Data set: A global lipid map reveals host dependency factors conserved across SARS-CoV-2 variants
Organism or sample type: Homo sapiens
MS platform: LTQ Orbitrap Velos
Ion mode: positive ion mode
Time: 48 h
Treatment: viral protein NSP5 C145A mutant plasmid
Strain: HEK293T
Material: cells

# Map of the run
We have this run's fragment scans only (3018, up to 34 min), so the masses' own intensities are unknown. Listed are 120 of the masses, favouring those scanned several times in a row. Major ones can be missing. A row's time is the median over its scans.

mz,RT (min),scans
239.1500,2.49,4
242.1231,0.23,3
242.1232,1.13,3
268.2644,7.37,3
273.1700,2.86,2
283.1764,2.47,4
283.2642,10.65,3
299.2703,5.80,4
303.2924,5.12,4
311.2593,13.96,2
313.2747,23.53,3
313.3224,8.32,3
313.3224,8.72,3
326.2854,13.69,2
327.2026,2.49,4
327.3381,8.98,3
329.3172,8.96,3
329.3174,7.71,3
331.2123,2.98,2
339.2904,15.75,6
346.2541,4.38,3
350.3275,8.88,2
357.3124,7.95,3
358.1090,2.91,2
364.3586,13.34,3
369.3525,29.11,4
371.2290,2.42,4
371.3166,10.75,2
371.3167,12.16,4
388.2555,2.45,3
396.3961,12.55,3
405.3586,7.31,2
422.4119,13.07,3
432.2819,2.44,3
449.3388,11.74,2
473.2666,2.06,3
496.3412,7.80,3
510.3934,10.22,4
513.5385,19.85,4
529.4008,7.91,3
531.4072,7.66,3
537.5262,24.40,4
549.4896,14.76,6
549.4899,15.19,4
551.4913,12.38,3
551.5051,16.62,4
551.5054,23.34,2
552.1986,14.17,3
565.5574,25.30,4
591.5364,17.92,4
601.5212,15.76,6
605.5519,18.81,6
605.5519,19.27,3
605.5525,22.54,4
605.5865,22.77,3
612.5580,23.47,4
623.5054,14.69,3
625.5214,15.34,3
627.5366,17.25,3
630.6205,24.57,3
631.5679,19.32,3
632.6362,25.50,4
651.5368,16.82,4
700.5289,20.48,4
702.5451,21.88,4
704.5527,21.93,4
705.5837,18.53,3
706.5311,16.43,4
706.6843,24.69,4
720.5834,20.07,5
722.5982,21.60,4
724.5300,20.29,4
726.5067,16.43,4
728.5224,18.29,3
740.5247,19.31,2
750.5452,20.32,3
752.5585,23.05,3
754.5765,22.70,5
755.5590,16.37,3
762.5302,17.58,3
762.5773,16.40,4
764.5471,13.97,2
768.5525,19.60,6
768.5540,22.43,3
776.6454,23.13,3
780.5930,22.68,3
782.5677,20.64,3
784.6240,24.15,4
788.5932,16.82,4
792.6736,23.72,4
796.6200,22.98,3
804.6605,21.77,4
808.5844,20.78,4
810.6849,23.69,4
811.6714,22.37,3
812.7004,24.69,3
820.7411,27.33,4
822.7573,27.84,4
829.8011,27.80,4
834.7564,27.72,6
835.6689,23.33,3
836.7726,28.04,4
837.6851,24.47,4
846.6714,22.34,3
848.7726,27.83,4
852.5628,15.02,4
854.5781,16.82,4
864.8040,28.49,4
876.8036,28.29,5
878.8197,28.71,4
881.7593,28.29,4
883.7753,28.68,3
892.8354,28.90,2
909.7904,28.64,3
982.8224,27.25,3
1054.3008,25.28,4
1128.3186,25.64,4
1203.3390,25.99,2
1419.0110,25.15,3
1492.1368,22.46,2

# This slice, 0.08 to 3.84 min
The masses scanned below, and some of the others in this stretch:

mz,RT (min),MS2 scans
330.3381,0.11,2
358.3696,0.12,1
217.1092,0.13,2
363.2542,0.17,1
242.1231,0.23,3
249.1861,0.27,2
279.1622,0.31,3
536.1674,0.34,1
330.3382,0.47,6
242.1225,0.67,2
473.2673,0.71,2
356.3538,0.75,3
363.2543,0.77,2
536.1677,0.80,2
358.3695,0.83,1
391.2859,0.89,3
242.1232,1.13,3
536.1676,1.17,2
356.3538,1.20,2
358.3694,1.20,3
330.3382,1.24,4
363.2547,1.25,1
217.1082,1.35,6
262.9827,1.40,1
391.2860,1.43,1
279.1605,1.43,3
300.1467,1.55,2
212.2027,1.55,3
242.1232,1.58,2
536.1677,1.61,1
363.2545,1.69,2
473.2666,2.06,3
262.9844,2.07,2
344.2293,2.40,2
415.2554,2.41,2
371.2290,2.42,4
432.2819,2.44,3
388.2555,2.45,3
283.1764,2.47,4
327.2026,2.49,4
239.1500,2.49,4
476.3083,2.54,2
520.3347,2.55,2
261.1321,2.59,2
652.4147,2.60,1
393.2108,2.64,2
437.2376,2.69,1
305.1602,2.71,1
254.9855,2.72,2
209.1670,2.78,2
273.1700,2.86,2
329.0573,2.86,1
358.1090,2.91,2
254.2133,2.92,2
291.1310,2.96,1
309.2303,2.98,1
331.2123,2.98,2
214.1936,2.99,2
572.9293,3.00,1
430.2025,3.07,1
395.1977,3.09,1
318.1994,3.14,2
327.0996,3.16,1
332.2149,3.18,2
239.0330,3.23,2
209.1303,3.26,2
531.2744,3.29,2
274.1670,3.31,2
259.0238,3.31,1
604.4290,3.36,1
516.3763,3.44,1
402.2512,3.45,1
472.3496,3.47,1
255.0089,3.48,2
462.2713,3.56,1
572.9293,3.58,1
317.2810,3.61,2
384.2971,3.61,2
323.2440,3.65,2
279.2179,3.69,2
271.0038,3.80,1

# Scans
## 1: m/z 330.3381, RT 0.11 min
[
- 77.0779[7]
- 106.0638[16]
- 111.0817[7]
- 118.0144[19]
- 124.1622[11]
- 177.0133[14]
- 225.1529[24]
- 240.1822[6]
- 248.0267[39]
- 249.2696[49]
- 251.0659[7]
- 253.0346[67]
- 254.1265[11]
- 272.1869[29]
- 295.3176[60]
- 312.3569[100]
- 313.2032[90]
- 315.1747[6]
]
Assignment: Best ion formula, uncertain: C20H44NO2+. This scan alone may not settle the call. Much of the strong signal is not assigned to this ion.

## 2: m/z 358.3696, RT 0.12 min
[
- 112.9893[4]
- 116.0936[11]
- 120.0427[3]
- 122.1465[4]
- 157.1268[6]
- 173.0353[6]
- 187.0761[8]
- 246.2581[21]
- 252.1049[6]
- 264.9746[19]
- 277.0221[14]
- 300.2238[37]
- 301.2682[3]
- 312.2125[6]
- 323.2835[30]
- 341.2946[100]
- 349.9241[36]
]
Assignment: Best ion formula, uncertain: C22H48NO2+. This scan alone may not settle the call. Much of the strong signal is not assigned to this ion.

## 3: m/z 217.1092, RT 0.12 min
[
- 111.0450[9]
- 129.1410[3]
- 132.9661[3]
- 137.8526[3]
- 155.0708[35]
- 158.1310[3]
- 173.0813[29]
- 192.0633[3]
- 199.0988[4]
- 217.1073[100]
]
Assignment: Precursor loses H2O to 199.0988. Fragments with one fitting formula: 173.0813 C8H13O4+, 155.0708 C8H11O3+. No formula scored well. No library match.

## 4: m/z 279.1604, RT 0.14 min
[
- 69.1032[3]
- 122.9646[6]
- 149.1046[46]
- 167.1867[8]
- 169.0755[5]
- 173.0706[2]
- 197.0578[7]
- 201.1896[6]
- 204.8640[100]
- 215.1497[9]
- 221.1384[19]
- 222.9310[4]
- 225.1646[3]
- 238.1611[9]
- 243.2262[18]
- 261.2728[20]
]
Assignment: Best ion formula, uncertain: C16H23O4+. This scan alone may not settle the call. Much of the strong signal is not assigned to this ion.

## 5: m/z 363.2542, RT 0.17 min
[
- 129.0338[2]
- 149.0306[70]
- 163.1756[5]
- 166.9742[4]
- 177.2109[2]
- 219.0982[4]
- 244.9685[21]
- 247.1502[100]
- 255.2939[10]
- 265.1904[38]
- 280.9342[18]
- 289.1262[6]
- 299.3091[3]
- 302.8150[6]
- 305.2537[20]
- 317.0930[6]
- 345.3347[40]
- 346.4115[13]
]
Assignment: Best ion formula, uncertain: C22H35O4+. Much of the strong signal is not assigned to this ion.

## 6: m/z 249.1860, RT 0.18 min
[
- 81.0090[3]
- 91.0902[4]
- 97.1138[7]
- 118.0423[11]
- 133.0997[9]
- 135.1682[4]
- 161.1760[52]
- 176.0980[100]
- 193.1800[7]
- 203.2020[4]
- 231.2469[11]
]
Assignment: Ion formula C16H25O2+; adduct and structure open. This scan alone may not settle the call. Much of the strong signal is not assigned to this ion.

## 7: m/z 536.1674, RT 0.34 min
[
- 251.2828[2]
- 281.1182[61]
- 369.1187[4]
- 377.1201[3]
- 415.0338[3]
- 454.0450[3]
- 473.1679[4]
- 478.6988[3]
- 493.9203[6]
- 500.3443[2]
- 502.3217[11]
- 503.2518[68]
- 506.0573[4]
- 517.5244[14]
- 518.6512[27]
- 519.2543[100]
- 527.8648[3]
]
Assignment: Likely siloxane background ion. This scan alone may not settle the call. Estimated probability 0.93.

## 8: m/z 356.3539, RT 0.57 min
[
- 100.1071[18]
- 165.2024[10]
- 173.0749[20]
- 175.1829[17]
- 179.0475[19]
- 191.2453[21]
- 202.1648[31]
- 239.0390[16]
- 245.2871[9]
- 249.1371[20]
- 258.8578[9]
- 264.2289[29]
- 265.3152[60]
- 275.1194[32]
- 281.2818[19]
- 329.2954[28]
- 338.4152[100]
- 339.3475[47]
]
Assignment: Best ion formula, uncertain: C22H46NO2+. This scan alone may not settle the call. Much of the strong signal is not assigned to this ion.

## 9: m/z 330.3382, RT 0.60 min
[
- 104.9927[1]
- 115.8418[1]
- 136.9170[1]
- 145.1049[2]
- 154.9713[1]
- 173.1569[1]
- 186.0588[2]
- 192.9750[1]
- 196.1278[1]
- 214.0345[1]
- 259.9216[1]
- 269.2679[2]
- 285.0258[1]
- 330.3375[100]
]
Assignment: Best ion formula, uncertain: C20H44NO2+. This scan alone may not settle the call.

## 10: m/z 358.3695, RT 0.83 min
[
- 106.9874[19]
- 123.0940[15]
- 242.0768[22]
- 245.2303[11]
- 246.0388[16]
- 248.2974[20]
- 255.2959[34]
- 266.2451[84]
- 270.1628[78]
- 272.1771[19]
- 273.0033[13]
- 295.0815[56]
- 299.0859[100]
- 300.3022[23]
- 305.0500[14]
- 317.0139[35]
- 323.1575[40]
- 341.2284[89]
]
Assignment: Best ion formula, uncertain: C22H48NO2+. This scan alone may not settle the call. Much of the strong signal is not assigned to this ion.

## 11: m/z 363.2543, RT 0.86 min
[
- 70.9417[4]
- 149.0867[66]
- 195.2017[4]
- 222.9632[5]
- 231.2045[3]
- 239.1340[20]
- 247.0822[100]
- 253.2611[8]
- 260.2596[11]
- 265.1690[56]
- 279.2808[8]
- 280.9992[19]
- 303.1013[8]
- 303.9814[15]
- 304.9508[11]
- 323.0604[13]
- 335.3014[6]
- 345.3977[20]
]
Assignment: Best ion formula, uncertain: C22H35O4+. This scan alone may not settle the call. Much of the strong signal is not assigned to this ion.

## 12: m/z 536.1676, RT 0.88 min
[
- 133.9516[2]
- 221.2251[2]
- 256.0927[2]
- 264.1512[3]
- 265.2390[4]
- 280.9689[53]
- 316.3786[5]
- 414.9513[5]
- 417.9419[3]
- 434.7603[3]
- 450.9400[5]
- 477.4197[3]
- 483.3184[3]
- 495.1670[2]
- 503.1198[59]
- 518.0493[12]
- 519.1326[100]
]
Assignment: Likely siloxane background ion. This scan alone may not settle the call. Estimated probability 0.93.

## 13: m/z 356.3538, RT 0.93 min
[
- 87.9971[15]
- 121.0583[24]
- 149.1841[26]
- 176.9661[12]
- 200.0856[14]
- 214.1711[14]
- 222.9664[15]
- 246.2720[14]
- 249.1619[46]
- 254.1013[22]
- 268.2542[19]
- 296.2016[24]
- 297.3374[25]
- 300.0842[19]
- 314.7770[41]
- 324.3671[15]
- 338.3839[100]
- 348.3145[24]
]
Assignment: Ion formula C22H46NO2+; adduct and structure open. This scan alone may not settle the call. Much of the strong signal is not assigned to this ion.

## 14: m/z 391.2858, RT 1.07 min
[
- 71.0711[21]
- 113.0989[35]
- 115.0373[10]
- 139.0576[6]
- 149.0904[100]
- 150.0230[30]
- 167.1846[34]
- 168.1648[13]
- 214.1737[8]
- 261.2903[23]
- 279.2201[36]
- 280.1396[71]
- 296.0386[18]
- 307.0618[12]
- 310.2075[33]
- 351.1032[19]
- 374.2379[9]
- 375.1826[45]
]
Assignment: Best ion formula, uncertain: C24H39O4+. This scan alone may not settle the call. Much of the strong signal is not assigned to this ion.

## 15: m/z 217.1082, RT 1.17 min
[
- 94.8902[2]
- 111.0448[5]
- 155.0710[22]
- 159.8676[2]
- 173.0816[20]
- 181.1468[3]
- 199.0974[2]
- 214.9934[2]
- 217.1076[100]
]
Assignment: Formula candidates: C10H17O5+, score 0.78. Top candidate: [M+H]+ of C10H16O5. Assuming C10H17O5+: fragment formulas: 199.0974 C10H15O4+, 173.0816 C8H13O4+, 155.0710 C8H11O3+, 111.0448 C6H7O2+. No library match.

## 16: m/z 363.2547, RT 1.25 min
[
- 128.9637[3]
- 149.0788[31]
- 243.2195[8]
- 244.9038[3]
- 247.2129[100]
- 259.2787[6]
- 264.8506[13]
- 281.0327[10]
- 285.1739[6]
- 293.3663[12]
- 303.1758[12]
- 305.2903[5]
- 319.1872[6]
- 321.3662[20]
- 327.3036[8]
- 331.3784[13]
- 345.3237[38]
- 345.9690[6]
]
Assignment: Best ion formula, uncertain: C22H35O4+. This scan alone may not settle the call. Much of the strong signal is not assigned to this ion.

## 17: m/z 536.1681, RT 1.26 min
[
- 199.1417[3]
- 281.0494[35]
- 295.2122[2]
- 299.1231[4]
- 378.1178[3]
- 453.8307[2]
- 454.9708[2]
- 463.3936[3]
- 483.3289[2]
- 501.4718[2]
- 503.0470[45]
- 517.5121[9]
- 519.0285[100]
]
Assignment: Likely siloxane background ion. This scan alone may not settle the call. Estimated probability 0.88.

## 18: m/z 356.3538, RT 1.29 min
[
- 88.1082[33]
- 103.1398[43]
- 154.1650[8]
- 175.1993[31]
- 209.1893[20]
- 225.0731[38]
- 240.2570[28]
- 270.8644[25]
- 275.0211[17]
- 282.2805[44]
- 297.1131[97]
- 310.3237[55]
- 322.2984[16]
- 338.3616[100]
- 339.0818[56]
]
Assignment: Best ion formula, uncertain: C22H46NO2+. This scan alone may not settle the call. Much of the strong signal is not assigned to this ion.

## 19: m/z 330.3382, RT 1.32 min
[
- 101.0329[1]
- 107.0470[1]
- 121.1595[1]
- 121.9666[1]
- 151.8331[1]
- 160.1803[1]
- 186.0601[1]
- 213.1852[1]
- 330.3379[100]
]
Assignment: Best ion formula, uncertain: C20H44NO2+. This scan alone may not settle the call.

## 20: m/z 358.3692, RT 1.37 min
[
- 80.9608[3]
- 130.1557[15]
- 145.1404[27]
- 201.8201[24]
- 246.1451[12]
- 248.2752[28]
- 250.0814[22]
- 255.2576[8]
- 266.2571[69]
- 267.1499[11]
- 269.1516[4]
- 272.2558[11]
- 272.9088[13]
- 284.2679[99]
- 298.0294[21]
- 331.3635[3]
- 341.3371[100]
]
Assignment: Best ion formula, uncertain: C22H48NO2+. Much of the strong signal is not assigned to this ion.

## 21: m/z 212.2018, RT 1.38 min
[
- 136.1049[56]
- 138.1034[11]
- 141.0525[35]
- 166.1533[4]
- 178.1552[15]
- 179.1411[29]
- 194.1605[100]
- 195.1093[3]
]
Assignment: Best ion formula, uncertain: C13H26NO+. This scan alone may not settle the call. Much of the strong signal is not assigned to this ion.

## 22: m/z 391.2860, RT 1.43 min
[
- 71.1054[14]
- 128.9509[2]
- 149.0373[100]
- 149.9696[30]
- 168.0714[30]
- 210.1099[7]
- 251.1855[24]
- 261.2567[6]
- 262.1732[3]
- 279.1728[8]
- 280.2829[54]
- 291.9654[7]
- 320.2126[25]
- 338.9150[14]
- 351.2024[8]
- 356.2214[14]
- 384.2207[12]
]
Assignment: Ion formula C24H39O4+; adduct and structure open. This scan alone may not settle the call. Much of the strong signal is not assigned to this ion.

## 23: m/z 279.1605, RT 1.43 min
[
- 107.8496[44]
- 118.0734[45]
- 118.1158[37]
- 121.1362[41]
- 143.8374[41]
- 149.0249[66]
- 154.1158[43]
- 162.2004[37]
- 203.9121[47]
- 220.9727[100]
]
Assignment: Best ion formula, uncertain: C16H23O4+. This scan alone may not settle the call.

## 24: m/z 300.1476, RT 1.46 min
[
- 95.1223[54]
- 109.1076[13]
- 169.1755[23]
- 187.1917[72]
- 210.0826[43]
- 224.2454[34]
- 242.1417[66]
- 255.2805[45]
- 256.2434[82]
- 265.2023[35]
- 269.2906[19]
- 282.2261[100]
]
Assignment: Best ion formula, uncertain: C14H23ClN3O2+. This scan alone may not settle the call. Much of the strong signal is not assigned to this ion.

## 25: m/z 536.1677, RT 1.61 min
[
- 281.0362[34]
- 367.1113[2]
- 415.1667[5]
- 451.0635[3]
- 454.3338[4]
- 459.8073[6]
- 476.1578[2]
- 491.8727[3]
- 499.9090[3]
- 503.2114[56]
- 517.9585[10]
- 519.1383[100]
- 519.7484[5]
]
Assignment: Likely siloxane background ion. This scan alone may not settle the call. Estimated probability 0.92.

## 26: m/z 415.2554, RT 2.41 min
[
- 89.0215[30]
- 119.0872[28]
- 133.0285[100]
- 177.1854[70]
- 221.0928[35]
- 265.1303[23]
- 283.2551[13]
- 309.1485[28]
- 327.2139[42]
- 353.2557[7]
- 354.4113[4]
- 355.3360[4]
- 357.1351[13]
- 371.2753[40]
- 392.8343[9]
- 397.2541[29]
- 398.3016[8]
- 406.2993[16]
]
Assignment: Ion formula C18H39O10+; adduct and structure open. This scan alone may not settle the call. Much of the strong signal is not assigned to this ion.

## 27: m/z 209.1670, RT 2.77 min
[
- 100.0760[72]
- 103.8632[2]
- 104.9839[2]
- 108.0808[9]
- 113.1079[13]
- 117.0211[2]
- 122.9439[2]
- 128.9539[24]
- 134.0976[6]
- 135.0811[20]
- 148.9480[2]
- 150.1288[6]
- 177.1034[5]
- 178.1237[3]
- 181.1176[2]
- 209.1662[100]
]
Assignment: Fragments with one fitting formula: 135.0811 C9H11O+, 113.1079 C6H13N2+, 100.0760 C5H10NO+. No formula scored well. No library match.

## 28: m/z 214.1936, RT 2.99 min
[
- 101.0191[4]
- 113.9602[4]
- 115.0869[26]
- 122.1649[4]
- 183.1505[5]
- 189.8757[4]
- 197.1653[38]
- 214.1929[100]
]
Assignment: C11H24N3O+; most likely C11H23N3O as [M+H]+. No structure assigned. Estimated probability 0.84.
Annotated peaks: 115.0869: C5H11N2O+ (C6H13N lost) | 183.1505: C10H19N2O+ (CH5N lost) | 197.1653: C11H21N2O+ (NH3 lost) | 214.1929: C11H24N3O+ precursor
Ranked candidates for C11H23N3O [M+H]+: NC(=O)NCCCCNC1CCCCC1 (in silico): 0.07 | N'-hydroxy-4-(4-methylpiperidin-1-yl)pentanimidamide, CC1CCN(C(C)CCC(N)=NO)CC1: 0.04 | other: 0.89

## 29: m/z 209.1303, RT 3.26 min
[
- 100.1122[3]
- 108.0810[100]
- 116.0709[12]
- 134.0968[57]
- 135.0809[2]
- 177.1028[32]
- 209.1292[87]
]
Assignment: Fragments with one fitting formula: 134.0968 C9H12N+, 116.0709 C5H10NO2+, 108.0810 C7H10N+. No formula scored well. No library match.

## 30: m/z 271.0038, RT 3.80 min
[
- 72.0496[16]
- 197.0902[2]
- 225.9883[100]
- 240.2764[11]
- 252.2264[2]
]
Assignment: Likely inorganic or metal-containing ion. This scan alone may not settle the call. Estimated probability 0.78.

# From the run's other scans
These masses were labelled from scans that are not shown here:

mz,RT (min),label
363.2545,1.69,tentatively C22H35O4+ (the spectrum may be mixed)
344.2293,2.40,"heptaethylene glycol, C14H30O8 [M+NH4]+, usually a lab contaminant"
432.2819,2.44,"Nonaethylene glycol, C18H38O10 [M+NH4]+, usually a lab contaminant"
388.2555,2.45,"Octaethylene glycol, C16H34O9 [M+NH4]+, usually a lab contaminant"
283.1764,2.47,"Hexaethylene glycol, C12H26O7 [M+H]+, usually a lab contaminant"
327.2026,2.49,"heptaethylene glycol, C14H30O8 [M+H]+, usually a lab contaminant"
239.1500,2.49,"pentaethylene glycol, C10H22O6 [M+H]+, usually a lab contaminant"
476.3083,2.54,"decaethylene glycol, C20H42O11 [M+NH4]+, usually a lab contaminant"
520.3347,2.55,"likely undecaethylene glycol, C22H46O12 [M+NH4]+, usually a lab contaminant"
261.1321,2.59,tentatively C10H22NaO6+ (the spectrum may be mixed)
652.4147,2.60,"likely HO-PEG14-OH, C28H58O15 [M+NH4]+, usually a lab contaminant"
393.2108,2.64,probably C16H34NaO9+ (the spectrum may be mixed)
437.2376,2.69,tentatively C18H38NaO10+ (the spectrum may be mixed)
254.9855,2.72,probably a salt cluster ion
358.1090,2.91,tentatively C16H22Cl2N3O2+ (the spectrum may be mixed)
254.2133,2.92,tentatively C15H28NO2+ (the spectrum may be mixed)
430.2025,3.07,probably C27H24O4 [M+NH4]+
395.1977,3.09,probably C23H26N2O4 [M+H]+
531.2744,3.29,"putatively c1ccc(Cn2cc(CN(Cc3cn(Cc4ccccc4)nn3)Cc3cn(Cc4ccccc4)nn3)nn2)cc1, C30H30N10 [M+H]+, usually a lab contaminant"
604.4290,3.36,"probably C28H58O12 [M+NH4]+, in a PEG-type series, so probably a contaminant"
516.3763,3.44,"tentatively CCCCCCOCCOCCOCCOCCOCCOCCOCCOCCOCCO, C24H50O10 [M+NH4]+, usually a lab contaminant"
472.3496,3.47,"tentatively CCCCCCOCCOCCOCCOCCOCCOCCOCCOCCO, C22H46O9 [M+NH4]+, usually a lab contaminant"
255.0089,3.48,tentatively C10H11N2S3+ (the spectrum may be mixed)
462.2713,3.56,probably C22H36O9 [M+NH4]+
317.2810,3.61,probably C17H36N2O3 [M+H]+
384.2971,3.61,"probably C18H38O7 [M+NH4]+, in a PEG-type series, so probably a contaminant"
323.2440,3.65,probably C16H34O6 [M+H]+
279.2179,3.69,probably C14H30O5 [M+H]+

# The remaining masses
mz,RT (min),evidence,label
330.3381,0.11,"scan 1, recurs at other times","tentatively C20H44NO2+ (the spectrum may be mixed) (perhaps background, or a peak's tail)"
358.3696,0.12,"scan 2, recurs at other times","tentatively C22H48NO2+ (the spectrum may be mixed) (perhaps background, or a peak's tail)"
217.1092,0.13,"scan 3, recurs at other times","not assigned (perhaps background, or a peak's tail)"
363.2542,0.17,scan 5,tentatively C22H35O4+ (the spectrum may be mixed)
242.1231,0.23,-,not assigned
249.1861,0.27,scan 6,probably C16H25O2+ (the spectrum may be mixed)
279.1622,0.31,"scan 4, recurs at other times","tentatively C16H23O4+ (the spectrum may be mixed) (perhaps background, or a peak's tail)"
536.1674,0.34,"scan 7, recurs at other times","probably a siloxane background ion (perhaps background, or a peak's tail)"
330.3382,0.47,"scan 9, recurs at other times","tentatively C20H44NO2+ (perhaps background, or a peak's tail)"
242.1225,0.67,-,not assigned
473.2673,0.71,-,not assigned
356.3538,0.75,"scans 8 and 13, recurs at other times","tentatively C22H46NO2+ (the spectrum may be mixed) (perhaps background, or a peak's tail)"
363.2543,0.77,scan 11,tentatively C22H35O4+ (the spectrum may be mixed)
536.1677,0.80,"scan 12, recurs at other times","probably a siloxane background ion (perhaps background, or a peak's tail)"
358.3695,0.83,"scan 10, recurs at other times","tentatively C22H48NO2+ (the spectrum may be mixed) (perhaps background, or a peak's tail)"
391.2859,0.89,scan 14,tentatively C24H39O4+ (the spectrum may be mixed)
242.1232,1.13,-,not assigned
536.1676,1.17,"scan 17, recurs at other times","probably a siloxane background ion (perhaps background, or a peak's tail)"
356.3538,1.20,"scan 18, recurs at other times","tentatively C22H46NO2+ (the spectrum may be mixed) (perhaps background, or a peak's tail)"
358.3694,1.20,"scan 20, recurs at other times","tentatively C22H48NO2+ (the spectrum may be mixed) (perhaps background, or a peak's tail)"
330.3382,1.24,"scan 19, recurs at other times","tentatively C20H44NO2+ (perhaps background, or a peak's tail)"
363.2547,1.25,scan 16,tentatively C22H35O4+ (the spectrum may be mixed)
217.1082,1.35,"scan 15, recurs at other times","not assigned (perhaps background, or a peak's tail)"
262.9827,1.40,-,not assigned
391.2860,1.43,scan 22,probably C24H39O4+ (the spectrum may be mixed)
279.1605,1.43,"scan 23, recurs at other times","tentatively C16H23O4+ (perhaps background, or a peak's tail)"
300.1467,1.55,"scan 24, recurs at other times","tentatively C14H23ClN3O2+ (the spectrum may be mixed) (perhaps background, or a peak's tail)"
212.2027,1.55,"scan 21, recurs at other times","tentatively C13H26NO+ (the spectrum may be mixed) (perhaps background, or a peak's tail)"
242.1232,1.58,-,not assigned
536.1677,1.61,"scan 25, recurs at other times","probably a siloxane background ion (perhaps background, or a peak's tail)"
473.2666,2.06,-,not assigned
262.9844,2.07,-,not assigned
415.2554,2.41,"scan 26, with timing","probably [M+H]+ of the molecule that gives 432.2819 (Nonaethylene glycol), usually a lab contaminant"
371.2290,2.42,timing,"probably [M+H]+ of the molecule that gives 388.2555 (Octaethylene glycol), usually a lab contaminant"
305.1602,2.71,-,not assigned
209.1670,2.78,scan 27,not assigned
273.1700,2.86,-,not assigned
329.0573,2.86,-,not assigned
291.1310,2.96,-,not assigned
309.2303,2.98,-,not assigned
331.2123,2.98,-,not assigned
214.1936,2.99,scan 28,probably C11H23N3O [M+H]+
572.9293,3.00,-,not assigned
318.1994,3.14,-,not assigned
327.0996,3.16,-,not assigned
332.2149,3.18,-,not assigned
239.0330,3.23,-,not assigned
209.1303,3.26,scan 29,not assigned
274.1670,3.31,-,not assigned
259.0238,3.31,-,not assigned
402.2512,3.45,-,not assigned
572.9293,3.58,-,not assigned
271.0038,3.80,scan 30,probably an inorganic or metal-containing ion

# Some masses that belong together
- At 2.44 min, 2 masses probably come from one molecule, Nonaethylene glycol (C18H38O10), usually a lab contaminant: 432.2819 [M+NH4]+ and 415.2554 [M+H]+.
- At 2.45 min, 2 masses probably come from one molecule, Octaethylene glycol (C16H34O9), usually a lab contaminant: 388.2555 [M+NH4]+ and 371.2290 [M+H]+.